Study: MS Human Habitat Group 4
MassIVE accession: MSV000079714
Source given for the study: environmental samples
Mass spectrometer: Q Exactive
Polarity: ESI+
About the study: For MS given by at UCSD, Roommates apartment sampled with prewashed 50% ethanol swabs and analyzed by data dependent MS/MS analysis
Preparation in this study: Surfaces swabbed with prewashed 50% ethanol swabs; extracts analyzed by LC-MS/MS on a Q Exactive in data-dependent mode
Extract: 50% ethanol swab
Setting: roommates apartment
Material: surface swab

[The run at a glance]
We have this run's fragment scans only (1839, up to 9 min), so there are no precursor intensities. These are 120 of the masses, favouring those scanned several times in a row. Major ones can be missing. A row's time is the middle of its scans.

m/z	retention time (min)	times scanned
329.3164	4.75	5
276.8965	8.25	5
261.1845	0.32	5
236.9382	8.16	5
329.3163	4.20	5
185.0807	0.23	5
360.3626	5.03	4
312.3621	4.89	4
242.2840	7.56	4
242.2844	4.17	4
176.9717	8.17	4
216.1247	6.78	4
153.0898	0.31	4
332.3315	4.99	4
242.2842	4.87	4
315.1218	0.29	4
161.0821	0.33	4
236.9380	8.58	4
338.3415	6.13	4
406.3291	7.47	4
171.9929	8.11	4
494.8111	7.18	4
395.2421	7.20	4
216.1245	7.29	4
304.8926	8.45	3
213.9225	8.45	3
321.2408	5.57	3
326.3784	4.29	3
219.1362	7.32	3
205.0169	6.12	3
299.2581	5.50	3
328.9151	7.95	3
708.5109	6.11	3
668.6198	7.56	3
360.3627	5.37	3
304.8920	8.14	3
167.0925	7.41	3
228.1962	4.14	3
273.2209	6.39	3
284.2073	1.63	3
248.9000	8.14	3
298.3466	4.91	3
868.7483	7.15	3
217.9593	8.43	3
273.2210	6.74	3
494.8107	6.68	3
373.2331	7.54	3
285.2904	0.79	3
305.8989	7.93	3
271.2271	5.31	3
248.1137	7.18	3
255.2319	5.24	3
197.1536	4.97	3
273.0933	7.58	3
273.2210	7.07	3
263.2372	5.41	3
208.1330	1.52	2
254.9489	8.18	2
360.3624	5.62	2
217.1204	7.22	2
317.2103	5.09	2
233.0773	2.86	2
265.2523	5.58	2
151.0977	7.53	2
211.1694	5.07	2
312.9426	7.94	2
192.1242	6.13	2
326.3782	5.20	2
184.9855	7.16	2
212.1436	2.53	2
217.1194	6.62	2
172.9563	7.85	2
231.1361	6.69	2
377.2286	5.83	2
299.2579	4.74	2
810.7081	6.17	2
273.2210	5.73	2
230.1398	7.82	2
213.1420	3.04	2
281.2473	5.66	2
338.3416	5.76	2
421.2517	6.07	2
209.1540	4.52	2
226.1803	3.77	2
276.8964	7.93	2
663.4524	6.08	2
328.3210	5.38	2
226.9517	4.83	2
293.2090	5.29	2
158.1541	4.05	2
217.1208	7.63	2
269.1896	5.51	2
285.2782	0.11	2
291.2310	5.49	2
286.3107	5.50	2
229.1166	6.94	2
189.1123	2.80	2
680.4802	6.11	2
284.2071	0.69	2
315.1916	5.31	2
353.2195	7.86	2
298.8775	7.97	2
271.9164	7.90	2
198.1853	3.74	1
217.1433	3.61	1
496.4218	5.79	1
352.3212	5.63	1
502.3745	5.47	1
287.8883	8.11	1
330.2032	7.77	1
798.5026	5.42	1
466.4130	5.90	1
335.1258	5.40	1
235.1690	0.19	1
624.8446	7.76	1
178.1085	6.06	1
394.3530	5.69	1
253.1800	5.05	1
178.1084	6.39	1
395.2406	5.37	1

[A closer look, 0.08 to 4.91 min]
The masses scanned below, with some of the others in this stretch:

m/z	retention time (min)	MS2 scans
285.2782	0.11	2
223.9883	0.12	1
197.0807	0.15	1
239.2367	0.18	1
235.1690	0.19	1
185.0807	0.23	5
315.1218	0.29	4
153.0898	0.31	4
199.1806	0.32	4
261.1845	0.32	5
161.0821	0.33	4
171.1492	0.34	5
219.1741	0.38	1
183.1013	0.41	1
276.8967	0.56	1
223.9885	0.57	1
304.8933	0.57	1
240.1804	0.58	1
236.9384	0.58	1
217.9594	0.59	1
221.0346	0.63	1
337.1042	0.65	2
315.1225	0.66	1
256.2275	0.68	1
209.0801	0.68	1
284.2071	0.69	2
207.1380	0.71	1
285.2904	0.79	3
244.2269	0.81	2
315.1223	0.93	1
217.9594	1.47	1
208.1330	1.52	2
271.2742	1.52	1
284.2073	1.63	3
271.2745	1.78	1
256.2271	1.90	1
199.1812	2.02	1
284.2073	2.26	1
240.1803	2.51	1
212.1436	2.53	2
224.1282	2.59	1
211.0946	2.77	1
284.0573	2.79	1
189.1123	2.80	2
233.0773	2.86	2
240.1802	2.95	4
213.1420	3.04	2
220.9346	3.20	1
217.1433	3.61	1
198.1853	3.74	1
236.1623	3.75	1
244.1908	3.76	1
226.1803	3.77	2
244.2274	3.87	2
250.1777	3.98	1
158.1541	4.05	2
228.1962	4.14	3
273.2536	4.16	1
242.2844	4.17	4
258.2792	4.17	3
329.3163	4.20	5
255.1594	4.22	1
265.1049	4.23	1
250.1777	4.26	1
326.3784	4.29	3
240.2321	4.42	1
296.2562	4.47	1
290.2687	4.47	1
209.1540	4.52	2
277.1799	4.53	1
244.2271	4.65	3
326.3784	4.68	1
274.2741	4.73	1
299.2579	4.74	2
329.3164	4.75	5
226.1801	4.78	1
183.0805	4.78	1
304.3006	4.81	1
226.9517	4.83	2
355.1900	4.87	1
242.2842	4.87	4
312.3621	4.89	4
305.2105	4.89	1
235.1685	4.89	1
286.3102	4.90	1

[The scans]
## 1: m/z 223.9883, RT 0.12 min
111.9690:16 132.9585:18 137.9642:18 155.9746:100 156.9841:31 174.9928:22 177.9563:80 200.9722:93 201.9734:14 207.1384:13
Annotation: Likely inorganic or metal-containing ion.

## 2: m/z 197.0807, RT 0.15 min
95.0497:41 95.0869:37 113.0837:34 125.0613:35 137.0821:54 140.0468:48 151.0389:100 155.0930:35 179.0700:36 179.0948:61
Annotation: Ion C10H13O4+, likely [M+H]+ of C10H12O4; structure open.

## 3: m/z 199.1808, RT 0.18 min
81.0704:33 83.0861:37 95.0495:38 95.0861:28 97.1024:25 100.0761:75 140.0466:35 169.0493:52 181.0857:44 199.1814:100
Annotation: Tentative composition C11H23N2O+. This scan alone may not settle the call.

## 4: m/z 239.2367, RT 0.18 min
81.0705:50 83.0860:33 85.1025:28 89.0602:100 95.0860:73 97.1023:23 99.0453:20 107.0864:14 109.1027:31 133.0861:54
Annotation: Tentative composition C16H31O+. The call may need more than this one scan.

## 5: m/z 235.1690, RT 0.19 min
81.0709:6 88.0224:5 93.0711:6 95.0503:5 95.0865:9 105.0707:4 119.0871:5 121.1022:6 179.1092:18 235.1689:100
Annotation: Ion C15H23O2+, likely [M+H]+ of C15H22O2; structure open.
Structure candidates for C15H22O2 [M+H]+, most likely first:
  0.05 3,5-Ditert-butyl-4-hydroxybenzaldehyde, CC(C)(C)c1cc(C=O)cc(C(C)(C)C)c1O
  0.05 Polygodial, CC1(C)CCCC2(C)C(C=O)C(C=O)=CCC12
  0.90 none of these
Peaks:
  235.1689: C15H23O2+ (precursor)
  121.1022: C9H13+ loss of C6H10O2
  105.0707: C8H9+ loss of C7H14O2
  95.0865: C7H11+ loss of C8H12O2
  95.0503: C6H7O+ loss of C9H16O
  93.0711: C7H9+ loss of C8H14O2
  81.0709: C6H9+ loss of C9H14O2

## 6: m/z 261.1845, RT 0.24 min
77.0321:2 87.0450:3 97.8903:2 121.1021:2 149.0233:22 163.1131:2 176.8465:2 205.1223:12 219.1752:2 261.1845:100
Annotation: Tentative composition C17H25O2+. The call may need more than this one scan.

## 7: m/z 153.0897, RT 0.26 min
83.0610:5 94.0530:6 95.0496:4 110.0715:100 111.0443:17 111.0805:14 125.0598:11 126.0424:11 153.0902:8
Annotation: Ion C9H13O2+, likely [M+H]+ of C9H12O2; structure open.

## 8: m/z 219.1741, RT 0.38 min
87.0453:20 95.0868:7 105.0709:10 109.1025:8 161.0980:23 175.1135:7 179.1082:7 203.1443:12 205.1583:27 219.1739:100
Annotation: Ion formula C15H23O+; adduct and structure open. This scan alone may not settle the call.

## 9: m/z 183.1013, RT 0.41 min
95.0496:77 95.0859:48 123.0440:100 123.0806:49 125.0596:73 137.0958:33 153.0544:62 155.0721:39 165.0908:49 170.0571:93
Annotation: Ion C10H15O3+, likely [M+H]+ of C10H14O3; structure open.
Peaks:
  165.0908: C10H13O2+ loss of H2O
  153.0544: C8H9O3+ loss of C2H6
  137.0958: C9H13O+ loss of CH2O2
  125.0596: C7H9O2+ loss of C3H6O
  123.0806: C8H11O+ loss of C2H4O2
  123.0440: C7H7O2+ loss of C3H8O
  95.0859: C7H11+ loss of C3H4O3
  95.0496: C6H7O+ loss of C4H8O2

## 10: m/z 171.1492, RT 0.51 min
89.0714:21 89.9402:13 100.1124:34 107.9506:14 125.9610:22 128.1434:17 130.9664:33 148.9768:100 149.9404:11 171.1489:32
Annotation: Tentative composition C9H19N2O+. This scan alone may not settle the call. Some main peaks are unassigned, so the spectrum may be mixed.

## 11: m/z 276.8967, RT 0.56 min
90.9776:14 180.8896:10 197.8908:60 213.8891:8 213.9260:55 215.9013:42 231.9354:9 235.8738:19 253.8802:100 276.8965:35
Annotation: Likely inorganic or metal-containing ion.

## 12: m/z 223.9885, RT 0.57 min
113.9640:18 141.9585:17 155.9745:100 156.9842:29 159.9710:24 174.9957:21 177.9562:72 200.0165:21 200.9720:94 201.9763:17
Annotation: Likely inorganic or metal-containing ion.

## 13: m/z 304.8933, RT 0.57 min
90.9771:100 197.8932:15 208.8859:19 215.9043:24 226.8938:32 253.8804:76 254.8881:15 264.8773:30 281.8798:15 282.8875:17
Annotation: Likely inorganic or metal-containing ion.

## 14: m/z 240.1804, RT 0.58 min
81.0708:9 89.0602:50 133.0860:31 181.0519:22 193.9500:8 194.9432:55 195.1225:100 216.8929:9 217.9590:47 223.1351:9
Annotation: Ion C10H26NO5+, likely [M+NH4]+ of C10H22O5; structure open.

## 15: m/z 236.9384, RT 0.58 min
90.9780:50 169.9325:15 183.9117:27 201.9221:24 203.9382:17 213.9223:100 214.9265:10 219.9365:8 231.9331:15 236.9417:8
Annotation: Likely inorganic or metal-containing ion.

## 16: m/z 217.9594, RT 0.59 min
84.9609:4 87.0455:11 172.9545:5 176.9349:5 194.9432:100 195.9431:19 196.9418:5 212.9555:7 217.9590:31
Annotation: Likely inorganic or metal-containing ion.

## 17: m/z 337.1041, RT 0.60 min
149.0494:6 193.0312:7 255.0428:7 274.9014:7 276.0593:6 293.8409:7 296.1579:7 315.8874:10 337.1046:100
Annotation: Ion formula C18H18NaO5+; adduct and structure open. Another ion of the same compound would help confirm this.

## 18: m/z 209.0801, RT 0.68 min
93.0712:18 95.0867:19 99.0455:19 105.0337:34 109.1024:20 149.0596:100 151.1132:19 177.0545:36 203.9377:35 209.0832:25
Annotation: Ion C11H13O4+, likely [M+H]+ of C11H12O4; structure open.
Peaks:
  209.0832: C11H13O4+ (precursor)
  177.0545: C10H9O3+ loss of CH4O
  149.0596: C9H9O2+ loss of C2H4O2
  109.1024: C8H13+ loss of C3O4
  105.0337: C7H5O+ loss of C4H8O3
  95.0867: C7H11+ loss of C4H2O4
  93.0712: C7H9+ loss of C4H4O4

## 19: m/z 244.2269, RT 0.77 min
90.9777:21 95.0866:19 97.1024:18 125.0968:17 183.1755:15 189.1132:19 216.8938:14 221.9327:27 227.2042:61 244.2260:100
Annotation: No confident formula. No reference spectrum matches.

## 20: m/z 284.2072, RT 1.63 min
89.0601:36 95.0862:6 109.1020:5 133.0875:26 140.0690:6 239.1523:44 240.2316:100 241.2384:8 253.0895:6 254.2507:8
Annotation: No confident formula. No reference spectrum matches.

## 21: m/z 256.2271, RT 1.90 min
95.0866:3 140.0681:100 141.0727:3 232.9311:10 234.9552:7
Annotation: Tentative composition C15H30NO2+. The call may need more than this one scan. Some main peaks are unassigned, so the spectrum may be mixed.

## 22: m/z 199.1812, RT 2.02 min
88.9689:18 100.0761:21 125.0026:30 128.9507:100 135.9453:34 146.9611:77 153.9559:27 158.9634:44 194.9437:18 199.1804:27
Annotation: Tentative composition C11H23N2O+. The call may need more than this one scan. Some main peaks are unassigned, so the spectrum may be mixed.

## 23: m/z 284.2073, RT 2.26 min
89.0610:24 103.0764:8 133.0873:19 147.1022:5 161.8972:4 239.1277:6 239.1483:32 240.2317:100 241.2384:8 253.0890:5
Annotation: Tentative composition C12H30NO6+. This scan alone may not settle the call.

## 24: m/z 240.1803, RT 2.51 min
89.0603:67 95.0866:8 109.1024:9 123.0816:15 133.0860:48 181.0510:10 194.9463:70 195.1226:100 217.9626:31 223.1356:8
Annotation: Ion C10H26NO5+, likely [M+NH4]+ of C10H22O5; structure open.
Structure candidates for C10H22O5 [M+NH4]+, most likely first:
  0.28 3,6,9,12-Tetraoxatetradecan-1-ol, CCOCCOCCOCCOCCO
  0.72 none of these
Peaks:
  195.1226: C8H19O5+ loss of C2H7N
  123.0816: C8H11O+
  109.1024: C8H13+
  95.0866: C7H11+
  89.0603: C4H9O2+

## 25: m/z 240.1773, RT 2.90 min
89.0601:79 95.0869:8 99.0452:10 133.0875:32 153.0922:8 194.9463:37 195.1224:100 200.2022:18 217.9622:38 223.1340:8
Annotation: No confident formula. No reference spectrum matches.

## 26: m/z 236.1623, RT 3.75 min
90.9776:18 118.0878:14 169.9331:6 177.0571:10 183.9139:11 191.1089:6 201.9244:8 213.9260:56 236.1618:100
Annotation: Likely inorganic or metal-containing ion.

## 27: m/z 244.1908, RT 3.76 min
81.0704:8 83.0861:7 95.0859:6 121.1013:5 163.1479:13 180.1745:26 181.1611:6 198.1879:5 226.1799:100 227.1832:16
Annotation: Ion C13H26NO3+, likely [M+H]+ of C13H25NO3; structure open.

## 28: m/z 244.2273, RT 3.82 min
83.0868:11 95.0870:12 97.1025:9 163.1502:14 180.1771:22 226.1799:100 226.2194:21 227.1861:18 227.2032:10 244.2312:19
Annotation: Ion formula C14H30NO2+; adduct and structure open. Some main peaks are unassigned, so the spectrum may be mixed.

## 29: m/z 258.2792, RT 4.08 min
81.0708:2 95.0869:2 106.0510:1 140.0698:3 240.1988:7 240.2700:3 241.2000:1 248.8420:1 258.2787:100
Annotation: Tentative composition C16H36NO+.

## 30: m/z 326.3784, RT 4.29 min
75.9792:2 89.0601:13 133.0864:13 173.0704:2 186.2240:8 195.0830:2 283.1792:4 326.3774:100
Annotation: Small ions: 89.0601 C4H9O2+. Commonly read as 89.0601 (polyethylene glycol unit), though other structures fit. No confident formula. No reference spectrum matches.

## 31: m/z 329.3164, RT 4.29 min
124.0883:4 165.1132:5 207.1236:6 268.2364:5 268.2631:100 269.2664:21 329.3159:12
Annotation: Tentative composition C19H41N2O2+.

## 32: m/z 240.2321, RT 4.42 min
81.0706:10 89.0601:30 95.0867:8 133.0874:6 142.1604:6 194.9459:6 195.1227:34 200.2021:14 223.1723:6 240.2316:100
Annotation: Ion formula C15H30NO+; adduct and structure open. This scan alone may not settle the call.

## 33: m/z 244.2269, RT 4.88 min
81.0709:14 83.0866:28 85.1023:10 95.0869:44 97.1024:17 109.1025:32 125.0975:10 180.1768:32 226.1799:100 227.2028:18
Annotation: Ion formula C14H30NO2+; adduct and structure open. Another ion of the same compound would help confirm this.

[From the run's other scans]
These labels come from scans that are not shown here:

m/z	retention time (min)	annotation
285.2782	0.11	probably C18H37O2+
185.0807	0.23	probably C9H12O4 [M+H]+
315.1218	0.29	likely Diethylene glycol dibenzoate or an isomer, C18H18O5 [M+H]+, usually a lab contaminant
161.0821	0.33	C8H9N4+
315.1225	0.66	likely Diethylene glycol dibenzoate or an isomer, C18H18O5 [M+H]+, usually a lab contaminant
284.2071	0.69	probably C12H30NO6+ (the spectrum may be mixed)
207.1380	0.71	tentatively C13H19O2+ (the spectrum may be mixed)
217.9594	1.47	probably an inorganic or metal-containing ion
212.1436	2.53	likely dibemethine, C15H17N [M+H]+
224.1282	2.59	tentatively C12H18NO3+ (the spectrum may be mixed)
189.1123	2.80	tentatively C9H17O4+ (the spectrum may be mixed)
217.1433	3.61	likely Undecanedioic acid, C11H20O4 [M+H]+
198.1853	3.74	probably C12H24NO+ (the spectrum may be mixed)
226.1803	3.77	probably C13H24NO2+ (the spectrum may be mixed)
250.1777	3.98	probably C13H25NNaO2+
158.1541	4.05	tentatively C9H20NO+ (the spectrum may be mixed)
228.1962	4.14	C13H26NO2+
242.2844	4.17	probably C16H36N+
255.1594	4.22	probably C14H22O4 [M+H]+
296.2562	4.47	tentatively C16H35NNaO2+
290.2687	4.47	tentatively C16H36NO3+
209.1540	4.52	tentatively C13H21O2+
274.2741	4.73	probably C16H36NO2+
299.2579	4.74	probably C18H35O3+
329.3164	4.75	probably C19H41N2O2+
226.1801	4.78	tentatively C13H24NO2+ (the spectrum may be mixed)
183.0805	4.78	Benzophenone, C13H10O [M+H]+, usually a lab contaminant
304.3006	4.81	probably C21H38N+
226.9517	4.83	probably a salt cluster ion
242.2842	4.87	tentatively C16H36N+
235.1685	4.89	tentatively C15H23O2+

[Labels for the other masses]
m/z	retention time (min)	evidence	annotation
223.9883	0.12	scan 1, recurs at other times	probably an inorganic or metal-containing ion (perhaps background, or a peak's tail)
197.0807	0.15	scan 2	probably C10H12O4 [M+H]+
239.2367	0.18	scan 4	tentatively C16H31O+
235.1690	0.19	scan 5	probably C15H22O2 [M+H]+
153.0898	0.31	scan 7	probably C9H12O2 [M+H]+
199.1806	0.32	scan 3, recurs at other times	tentatively C11H23N2O+ (perhaps background, or a peak's tail)
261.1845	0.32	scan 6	tentatively C17H25O2+
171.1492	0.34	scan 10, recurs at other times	tentatively C9H19N2O+ (the spectrum may be mixed) (perhaps background, or a peak's tail)
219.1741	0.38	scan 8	probably C15H23O+
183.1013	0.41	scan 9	probably C10H14O3 [M+H]+
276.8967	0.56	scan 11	probably an inorganic or metal-containing ion
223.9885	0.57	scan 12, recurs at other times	probably an inorganic or metal-containing ion (perhaps background, or a peak's tail)
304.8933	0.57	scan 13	probably an inorganic or metal-containing ion
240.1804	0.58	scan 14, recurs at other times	probably C10H22O5 [M+NH4]+ (perhaps background, or a peak's tail)
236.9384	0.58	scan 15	probably an inorganic or metal-containing ion
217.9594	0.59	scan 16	probably an inorganic or metal-containing ion
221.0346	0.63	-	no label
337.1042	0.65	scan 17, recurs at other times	probably C18H18NaO5+ (perhaps background, or a peak's tail)
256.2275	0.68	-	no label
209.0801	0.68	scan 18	probably C11H12O4 [M+H]+
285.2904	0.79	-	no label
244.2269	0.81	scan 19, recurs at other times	no label (perhaps background, or a peak's tail)
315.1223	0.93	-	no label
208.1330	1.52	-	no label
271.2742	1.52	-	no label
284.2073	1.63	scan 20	no label
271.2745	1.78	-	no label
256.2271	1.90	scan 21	tentatively C15H30NO2+ (the spectrum may be mixed)
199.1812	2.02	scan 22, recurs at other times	tentatively C11H23N2O+ (the spectrum may be mixed) (perhaps background, or a peak's tail)
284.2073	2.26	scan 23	tentatively C12H30NO6+
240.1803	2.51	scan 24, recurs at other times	probably C10H22O5 [M+NH4]+ (perhaps background, or a peak's tail)
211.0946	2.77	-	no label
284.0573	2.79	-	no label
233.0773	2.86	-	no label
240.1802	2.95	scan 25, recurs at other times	no label (perhaps background, or a peak's tail)
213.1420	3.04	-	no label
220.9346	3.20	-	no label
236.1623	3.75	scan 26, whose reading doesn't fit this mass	no label
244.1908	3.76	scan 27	probably C13H25NO3 [M+H]+
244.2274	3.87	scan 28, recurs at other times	probably C14H30NO2+ (the spectrum may be mixed) (perhaps background, or a peak's tail)
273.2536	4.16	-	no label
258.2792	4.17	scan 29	tentatively C16H36NO+
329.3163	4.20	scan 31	tentatively C19H41N2O2+
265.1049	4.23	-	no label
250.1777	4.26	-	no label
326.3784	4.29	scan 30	no label
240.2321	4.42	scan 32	probably C15H30NO+
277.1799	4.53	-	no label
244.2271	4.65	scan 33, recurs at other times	probably C14H30NO2+ (perhaps background, or a peak's tail)
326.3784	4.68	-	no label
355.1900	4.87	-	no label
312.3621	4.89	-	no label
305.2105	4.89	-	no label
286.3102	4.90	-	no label